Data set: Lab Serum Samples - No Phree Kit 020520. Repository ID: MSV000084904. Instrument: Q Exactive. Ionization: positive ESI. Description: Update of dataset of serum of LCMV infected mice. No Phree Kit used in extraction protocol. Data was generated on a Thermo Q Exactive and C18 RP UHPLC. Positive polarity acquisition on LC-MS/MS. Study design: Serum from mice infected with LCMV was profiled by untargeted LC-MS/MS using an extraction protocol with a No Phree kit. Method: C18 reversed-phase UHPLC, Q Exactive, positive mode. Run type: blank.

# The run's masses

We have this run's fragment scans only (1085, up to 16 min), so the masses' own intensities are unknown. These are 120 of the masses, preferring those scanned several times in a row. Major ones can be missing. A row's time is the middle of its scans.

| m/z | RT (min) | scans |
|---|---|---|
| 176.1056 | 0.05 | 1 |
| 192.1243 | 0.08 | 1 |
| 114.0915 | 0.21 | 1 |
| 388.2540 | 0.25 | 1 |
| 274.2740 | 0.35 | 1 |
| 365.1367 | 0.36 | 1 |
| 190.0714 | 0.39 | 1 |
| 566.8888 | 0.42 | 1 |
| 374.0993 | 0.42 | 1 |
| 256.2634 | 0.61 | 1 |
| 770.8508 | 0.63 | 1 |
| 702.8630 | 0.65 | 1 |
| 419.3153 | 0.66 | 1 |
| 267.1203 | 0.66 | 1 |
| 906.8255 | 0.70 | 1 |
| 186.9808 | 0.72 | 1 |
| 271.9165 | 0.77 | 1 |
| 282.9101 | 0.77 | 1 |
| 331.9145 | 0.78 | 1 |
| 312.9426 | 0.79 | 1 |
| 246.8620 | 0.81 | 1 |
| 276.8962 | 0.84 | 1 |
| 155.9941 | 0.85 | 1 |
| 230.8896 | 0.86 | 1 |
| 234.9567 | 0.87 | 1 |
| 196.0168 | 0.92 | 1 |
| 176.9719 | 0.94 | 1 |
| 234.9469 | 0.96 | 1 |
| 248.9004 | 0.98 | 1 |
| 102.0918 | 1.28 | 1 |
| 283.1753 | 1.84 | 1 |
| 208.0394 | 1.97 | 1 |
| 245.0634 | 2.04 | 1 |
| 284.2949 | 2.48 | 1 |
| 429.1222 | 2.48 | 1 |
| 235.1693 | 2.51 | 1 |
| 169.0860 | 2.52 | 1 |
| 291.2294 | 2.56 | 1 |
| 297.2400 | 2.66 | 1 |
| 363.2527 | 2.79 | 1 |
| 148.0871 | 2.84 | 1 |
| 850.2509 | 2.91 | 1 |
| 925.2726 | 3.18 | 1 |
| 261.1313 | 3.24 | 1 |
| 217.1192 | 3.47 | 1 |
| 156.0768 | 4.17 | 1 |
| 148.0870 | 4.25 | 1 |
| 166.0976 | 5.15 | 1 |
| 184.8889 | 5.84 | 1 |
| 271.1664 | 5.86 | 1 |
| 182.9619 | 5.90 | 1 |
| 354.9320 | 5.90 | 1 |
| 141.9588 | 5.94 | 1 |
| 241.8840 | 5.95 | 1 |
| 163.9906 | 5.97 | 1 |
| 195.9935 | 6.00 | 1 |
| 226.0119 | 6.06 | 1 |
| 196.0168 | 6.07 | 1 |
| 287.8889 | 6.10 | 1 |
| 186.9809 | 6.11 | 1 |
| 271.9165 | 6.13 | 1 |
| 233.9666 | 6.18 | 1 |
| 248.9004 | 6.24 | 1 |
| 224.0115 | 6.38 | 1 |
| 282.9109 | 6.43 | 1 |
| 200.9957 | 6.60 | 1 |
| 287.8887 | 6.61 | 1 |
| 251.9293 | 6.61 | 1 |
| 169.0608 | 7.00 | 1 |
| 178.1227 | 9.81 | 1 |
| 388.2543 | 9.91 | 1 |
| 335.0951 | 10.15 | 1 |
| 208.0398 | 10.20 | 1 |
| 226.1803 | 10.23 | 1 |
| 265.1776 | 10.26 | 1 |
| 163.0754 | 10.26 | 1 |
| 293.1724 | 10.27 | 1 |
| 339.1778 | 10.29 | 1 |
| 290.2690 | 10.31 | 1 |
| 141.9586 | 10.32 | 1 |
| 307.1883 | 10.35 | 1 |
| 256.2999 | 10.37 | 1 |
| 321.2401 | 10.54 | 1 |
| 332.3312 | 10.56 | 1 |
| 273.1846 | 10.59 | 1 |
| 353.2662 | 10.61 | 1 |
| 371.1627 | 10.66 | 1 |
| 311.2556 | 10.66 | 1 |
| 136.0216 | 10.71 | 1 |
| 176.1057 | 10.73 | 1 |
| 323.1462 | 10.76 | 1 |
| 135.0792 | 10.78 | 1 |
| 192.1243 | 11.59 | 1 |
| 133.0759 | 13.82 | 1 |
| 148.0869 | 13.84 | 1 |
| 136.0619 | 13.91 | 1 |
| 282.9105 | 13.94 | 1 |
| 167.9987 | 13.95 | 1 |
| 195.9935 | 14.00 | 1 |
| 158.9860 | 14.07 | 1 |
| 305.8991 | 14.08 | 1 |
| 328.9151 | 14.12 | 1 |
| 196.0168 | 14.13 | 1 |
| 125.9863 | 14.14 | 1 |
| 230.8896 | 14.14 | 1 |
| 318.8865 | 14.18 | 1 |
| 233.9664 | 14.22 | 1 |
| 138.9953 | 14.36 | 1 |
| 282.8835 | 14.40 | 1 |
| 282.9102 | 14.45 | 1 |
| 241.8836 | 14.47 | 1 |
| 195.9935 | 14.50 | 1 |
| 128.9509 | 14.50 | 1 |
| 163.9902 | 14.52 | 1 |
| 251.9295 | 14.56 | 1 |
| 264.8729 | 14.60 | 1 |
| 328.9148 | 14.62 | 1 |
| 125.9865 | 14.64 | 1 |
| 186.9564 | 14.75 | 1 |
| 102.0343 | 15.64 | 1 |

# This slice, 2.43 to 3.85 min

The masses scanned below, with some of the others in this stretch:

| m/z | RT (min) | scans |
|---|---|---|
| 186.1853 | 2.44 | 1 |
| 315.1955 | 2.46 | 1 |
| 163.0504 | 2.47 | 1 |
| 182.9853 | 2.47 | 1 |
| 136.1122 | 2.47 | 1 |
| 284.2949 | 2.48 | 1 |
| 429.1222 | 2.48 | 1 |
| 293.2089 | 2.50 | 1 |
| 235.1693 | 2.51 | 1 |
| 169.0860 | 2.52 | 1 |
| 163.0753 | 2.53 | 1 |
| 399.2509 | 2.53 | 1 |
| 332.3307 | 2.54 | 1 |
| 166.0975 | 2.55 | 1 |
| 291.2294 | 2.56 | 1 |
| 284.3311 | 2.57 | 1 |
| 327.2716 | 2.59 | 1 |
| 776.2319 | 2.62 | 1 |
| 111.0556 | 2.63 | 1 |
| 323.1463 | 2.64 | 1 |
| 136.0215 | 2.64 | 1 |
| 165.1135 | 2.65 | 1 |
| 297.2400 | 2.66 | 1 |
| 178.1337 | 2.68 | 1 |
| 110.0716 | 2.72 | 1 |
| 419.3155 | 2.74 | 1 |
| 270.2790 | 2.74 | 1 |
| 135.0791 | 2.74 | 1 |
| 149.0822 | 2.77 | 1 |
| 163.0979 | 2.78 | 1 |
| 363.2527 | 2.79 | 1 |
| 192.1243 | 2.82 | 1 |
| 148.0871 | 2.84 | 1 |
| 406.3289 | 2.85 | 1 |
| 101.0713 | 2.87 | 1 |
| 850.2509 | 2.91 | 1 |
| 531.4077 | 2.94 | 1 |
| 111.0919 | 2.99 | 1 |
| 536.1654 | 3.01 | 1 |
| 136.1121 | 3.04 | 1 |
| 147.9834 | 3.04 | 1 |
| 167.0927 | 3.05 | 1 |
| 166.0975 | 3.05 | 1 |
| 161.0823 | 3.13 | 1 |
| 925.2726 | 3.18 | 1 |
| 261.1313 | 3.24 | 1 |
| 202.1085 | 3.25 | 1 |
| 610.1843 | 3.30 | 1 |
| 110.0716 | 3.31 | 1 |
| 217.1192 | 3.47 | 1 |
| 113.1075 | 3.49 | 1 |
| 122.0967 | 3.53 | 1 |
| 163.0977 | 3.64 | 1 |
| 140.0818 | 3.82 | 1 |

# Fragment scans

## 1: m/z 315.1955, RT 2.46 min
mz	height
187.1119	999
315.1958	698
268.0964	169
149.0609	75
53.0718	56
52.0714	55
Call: Assigned ions: 187.1119 C13H15O+, 149.0609 C9H9O2+. Ion C20H27O3+, likely [M+H]+ of C20H26O3; structure open. (p = 0.70).
Ranked candidates for C20H26O3 [M+H]+: 0.30 CC(C)c1ccc2c(c1)C(=O)CC1C(C)(C(=O)O)CCCC21C; 0.06 CCC1(CC=C2CCCc3cc(OC)ccc32)C(=O)CCC1O; 0.64 not listed

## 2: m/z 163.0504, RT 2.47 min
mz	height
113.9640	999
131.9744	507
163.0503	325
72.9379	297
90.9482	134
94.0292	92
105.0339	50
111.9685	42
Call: Peaks explained: 105.0339 C7H5O+, 94.0292 C5H4NO+. Tentative composition C8H7N2O2+. Some main peaks are unassigned, so the spectrum may be mixed.

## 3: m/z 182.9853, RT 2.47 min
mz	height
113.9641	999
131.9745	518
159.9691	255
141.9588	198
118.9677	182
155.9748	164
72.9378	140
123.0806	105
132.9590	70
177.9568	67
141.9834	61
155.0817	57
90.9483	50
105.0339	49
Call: Reads as inorganic or metal-containing ion. (p = 0.80)

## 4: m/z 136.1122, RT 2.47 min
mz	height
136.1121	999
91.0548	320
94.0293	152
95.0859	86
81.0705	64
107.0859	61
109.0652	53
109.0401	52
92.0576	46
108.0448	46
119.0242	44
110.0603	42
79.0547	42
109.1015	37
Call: Peaks explained: 95.0859 C7H11+, 91.0548 C7H7+. Composition C9H14N+; not identified further. (p = 0.99)

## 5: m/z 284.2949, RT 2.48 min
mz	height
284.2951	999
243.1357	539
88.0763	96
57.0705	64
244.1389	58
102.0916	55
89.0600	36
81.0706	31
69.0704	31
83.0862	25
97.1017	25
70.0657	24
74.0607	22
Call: Ion C18H38NO+, likely [M+H]+ of C18H37NO; structure open.

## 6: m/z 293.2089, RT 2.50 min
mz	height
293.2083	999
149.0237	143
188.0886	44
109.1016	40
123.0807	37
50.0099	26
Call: Small ions: 109.1016 C8H13+.

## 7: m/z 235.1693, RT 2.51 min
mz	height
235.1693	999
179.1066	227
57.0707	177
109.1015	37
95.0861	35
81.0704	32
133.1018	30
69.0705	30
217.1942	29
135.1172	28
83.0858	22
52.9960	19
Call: Fragment formulas: 179.1066 C11H15O2+, 109.1015 C8H13+, 57.0707 C4H9+. Composition C15H23O2+; not identified further. (p = 1.00)

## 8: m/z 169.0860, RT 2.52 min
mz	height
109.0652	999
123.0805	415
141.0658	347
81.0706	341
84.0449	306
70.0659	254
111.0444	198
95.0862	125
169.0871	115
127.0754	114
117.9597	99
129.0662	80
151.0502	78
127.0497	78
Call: Precursor loses C2H2O to 127.0754, CH2O2 to 123.0805, C2H4O2 to 109.0652, C2H2O3 to 95.0862. Small ions: 141.0658 C6H9N2O2+, 123.0805 C8H11O+, 111.0444 C6H7O2+, 109.0652 C7H9O+, 81.0706 C6H9+.

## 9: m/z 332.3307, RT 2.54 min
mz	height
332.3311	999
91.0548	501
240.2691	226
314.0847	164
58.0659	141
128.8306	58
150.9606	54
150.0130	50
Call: Assigned ions: 240.2691 C16H34N+, 91.0548 C7H7+, 58.0659 C3H8N+. Benzyl-dimethyl-tetradecylammonium, CCCCCCCCCCCCCC[N+](C)(C)Cc1ccccc1 or a close isomer (C23H42N, [M]+). (p = 0.93). Class: Benzene and substituted derivatives.
Ranked candidates for C23H42N [M]+: 0.46 Benzyl-dimethyl-tetradecylammonium, CCCCCCCCCCCCCC[N+](C)(C)Cc1ccccc1; 0.54 not listed

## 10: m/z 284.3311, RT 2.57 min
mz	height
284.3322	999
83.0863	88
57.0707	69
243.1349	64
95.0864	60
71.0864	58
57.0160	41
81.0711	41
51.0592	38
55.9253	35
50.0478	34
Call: Peaks explained: 83.0863 C6H11+, 71.0864 C5H11+, 57.0707 C4H9+. Tentative composition C19H42N+.

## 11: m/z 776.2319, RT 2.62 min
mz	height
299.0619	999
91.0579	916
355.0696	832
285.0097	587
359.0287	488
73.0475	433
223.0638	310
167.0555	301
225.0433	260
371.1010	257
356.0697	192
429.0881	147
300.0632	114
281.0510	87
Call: Reads as siloxane background ion. (p = 0.95)

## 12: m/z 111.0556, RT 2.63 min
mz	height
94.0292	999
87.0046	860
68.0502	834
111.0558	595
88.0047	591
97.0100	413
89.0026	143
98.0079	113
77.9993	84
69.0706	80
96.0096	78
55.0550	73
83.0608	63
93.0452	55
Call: Fragment formulas: 94.0292 C5H4NO+, 93.0452 C5H5N2+, 83.0608 C4H7N2+, 68.0502 C4H6N+, 55.0550 C4H7+. Ion C5H7N2O+, likely [M+H]+ of C5H6N2O; structure open.

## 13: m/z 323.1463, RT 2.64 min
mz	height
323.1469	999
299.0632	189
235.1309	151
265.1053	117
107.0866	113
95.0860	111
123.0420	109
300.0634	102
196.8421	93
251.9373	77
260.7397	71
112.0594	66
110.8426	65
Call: Composition C15H24NaO6+; not identified further. This scan alone may not settle the call.

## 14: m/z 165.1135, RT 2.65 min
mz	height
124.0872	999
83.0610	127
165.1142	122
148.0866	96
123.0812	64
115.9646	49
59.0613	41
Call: Fragment formulas: 148.0866 C8H10N3+, 124.0872 C6H10N3+, 83.0610 C4H7N2+, 59.0613 C2H7N2+. Composition C8H13N4+; not identified further. (p = 1.00)

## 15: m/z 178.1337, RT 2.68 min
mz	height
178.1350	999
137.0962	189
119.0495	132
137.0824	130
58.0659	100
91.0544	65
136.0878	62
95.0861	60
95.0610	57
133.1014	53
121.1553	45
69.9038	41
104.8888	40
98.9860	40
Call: Precursor loses C3H6 to 136.0878. Small ions: 137.0962 C9H13O+, 136.0878 C7H10N3+, 95.0861 C7H11+, 91.0544 C7H7+, 58.0659 C3H8N+. Possible markers: 91.0544 (benzyl or tropylium).

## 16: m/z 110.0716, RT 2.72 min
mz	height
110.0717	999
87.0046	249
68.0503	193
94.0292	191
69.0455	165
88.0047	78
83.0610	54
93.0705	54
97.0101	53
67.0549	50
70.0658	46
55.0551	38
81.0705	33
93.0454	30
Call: Tentative composition C5H8N3+.

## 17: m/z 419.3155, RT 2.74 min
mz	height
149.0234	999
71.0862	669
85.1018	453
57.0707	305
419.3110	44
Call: Fragment formulas: 149.0234 C8H5O3+, 71.0862 C5H11+. Ion C26H43O4+, likely [M+H]+ of C26H42O4; structure open. (p = 0.99) Class: Benzene and substituted derivatives.

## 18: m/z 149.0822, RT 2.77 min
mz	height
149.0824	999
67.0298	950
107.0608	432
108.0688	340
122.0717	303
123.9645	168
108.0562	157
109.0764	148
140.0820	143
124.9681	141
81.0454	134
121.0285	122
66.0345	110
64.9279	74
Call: Assigned product ions: 107.0608 C6H7N2+, 67.0298 C3H3N2+. Composition C7H9N4+; not identified further. (p = 1.00)

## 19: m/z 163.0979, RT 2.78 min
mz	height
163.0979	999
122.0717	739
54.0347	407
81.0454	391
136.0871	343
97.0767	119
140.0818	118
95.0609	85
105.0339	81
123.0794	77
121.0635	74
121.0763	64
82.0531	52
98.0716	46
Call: Assigned product ions: 122.0717 C6H8N3+, 81.0454 C4H5N2+, 54.0347 C3H4N+. Composition C8H11N4+; not identified further. (p = 1.00)

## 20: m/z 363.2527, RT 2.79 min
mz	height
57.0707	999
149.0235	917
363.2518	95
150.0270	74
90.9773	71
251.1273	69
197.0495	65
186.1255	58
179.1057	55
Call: Peaks explained: 149.0235 C8H5O3+, 57.0707 C4H9+. [M+H]+ of C22H34O4; a weak lead is Diheptyl phthalate, CCCCCCCOC(=O)c1ccccc1C(=O)OCCCCCCC or something close to it. (p = 0.64) Class: Benzene and substituted derivatives.

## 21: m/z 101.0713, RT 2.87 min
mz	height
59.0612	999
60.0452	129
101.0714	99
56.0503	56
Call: Peaks explained: 60.0452 C2H6NO+, 59.0612 C2H7N2+, 56.0503 C3H6N+. Ion C4H9N2O+, likely [M+H]+ of C4H8N2O; structure open. (p = 0.80)

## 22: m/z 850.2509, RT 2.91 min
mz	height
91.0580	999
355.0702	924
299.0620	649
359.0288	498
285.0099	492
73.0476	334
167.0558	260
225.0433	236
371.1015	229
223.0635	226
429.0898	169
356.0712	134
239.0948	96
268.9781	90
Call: Reads as siloxane background ion. (p = 0.95)

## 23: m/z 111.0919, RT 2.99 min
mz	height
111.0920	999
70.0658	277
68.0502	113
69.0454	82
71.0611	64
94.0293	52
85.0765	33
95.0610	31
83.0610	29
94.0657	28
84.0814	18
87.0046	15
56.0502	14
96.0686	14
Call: Assigned ions: 70.0658 C4H8N+, 68.0502 C4H6N+. Composition C6H11N2+; not identified further. (p = 1.00)

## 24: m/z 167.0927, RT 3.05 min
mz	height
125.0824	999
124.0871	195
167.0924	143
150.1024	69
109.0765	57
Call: Ion C7H11N4O+, likely [M+H]+ of C7H10N4O; structure open. (p = 0.95). Class: Organonitrogen compounds.
Ranked candidates for C7H10N4O [M+H]+: 0.06 CC(=O)Nc1nc(C)nc(C)n1 (in silico); 0.05 CC(=O)Nc1nnc(C)c(C)n1 (in silico); 0.04 N-[6-(methylamino)pyrimidin-4-yl]acetamide, CNc1cc(NC(C)=O)ncn1; 0.85 not listed

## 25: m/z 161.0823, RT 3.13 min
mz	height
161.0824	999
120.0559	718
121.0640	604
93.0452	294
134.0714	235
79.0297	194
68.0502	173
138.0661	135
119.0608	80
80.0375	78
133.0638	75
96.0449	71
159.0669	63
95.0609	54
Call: Fragment formulas: 120.0559 C6H6N3+, 93.0452 C5H5N2+. Composition C8H9N4+; not identified further. (p = 1.00)

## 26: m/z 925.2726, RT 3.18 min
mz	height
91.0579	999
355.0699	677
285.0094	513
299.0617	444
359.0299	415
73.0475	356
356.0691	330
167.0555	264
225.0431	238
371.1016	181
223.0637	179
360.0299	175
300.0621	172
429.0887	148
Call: Reads as siloxane background ion. (p = 0.95)

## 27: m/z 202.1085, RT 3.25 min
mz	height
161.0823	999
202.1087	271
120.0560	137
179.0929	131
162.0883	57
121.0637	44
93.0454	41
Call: Fragment formulas: 161.0823 C8H9N4+, 120.0560 C6H6N3+. Composition C10H12N5+; not identified further. (p = 0.99)

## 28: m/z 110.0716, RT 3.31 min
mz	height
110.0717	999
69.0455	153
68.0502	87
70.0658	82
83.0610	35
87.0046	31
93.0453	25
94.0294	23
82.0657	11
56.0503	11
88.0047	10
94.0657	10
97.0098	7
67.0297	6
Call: Composition C5H8N3+; not identified further. (p = 1.00)

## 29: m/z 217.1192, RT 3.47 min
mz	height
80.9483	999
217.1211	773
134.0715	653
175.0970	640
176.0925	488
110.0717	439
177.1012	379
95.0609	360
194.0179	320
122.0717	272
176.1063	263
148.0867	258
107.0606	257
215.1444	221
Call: Small ions: 134.0715 C7H8N3+, 122.0717 C6H8N3+, 110.0717 C5H8N3+, 95.0609 C5H7N2+. Possible markers: 110.0717 (histidine immonium).

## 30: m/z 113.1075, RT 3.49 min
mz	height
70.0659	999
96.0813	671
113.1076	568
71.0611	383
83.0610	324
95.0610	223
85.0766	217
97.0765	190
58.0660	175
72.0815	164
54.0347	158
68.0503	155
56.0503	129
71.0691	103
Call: Fragments: 97.0765 C5H9N2+, 96.0813 C6H10N+, 85.0766 C4H9N2+, 83.0610 C4H7N2+, 71.0611 C3H7N2+, 70.0659 C4H8N+. Ion C6H13N2+, likely [M+H]+ of C6H12N2; structure open. (p = 0.94)

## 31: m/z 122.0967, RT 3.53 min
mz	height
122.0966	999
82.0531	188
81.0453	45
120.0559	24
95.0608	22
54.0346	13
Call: Tentative composition C8H12N+.

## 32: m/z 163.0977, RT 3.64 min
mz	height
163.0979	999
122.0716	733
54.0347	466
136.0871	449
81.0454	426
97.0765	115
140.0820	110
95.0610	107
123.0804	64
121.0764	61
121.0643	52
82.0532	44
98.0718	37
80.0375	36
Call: Fragments: 136.0871 C7H10N3+, 122.0716 C6H8N3+, 54.0347 C3H4N+. Composition C8H11N4+; not identified further. (p = 1.00)

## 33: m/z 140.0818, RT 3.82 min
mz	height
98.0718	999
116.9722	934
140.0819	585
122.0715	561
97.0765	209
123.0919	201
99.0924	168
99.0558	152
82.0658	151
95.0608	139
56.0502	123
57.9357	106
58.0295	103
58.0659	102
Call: Fragments: 122.0715 C6H8N3+, 98.0718 C4H8N3+. Ion C6H10N3O+, likely [M+H]+ of C6H9N3O; structure open. (p = 0.84)

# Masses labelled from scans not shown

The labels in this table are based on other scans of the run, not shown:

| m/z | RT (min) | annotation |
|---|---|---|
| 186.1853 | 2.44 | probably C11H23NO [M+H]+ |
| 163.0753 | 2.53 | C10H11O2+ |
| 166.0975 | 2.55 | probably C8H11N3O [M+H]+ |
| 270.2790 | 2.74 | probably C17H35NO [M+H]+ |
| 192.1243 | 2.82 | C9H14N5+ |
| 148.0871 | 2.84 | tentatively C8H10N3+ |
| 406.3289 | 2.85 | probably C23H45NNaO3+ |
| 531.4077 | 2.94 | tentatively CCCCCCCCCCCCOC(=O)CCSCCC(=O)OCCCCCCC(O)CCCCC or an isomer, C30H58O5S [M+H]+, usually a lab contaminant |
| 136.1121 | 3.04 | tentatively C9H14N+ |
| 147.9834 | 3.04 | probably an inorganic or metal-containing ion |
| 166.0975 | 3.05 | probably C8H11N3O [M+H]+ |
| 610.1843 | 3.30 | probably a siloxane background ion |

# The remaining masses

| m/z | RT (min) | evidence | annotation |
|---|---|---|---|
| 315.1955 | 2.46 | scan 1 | probably C20H26O3 [M+H]+ |
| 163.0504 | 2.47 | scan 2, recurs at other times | tentatively C8H7N2O2+ (the spectrum may be mixed) (perhaps background, or a peak's tail) |
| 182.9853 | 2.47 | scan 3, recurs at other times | probably an inorganic or metal-containing ion (perhaps background, or a peak's tail) |
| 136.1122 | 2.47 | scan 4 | C9H14N+ |
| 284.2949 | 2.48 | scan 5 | probably C18H37NO [M+H]+ |
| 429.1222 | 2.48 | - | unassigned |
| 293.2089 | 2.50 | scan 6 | unassigned |
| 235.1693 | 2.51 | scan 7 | C15H23O2+ |
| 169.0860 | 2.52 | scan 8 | unassigned |
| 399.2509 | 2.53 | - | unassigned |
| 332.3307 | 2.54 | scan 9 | Benzyl-dimethyl-tetradecylammonium or an isomer, C23H42N [M]+, usually a lab contaminant |
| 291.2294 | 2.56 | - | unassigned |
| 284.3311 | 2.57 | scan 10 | tentatively C19H42N+ |
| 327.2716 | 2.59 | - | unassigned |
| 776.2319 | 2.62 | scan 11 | probably a siloxane background ion |
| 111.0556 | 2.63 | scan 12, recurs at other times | probably C5H6N2O [M+H]+ (perhaps background, or a peak's tail) |
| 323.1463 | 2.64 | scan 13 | probably C15H24NaO6+ |
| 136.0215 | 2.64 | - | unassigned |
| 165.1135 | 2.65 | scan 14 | C8H13N4+ |
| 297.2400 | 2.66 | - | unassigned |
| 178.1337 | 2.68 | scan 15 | unassigned |
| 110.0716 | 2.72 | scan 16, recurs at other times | tentatively C5H8N3+ (perhaps background, or a peak's tail) |
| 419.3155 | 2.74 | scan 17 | probably C26H42O4 [M+H]+ |
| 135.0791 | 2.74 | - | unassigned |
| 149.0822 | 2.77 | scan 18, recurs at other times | C7H9N4+ (perhaps background, or a peak's tail) |
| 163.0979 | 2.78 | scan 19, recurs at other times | C8H11N4+ (perhaps background, or a peak's tail) |
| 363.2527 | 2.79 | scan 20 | tentatively Diheptyl phthalate or an isomer, C22H34O4 [M+H]+, usually a lab contaminant |
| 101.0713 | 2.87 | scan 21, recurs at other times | probably C4H8N2O [M+H]+ (perhaps background, or a peak's tail) |
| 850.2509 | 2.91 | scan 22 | probably a siloxane background ion |
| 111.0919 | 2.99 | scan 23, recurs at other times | C6H11N2+ (perhaps background, or a peak's tail) |
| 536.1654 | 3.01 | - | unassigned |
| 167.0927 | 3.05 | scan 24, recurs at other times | probably C7H10N4O [M+H]+ (perhaps background, or a peak's tail) |
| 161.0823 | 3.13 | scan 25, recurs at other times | C8H9N4+ (perhaps background, or a peak's tail) |
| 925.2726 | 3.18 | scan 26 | probably a siloxane background ion |
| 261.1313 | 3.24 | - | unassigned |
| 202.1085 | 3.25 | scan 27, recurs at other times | C10H12N5+ (perhaps background, or a peak's tail) |
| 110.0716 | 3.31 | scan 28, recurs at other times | C5H8N3+ (perhaps background, or a peak's tail) |
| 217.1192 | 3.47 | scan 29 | unassigned |
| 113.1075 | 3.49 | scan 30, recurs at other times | probably C6H12N2 [M+H]+ (perhaps background, or a peak's tail) |
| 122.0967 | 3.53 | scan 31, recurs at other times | tentatively C8H12N+ (perhaps background, or a peak's tail) |
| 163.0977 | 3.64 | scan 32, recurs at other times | C8H11N4+ (perhaps background, or a peak's tail) |
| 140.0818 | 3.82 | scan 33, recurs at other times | probably C6H9N3O [M+H]+ (perhaps background, or a peak's tail) |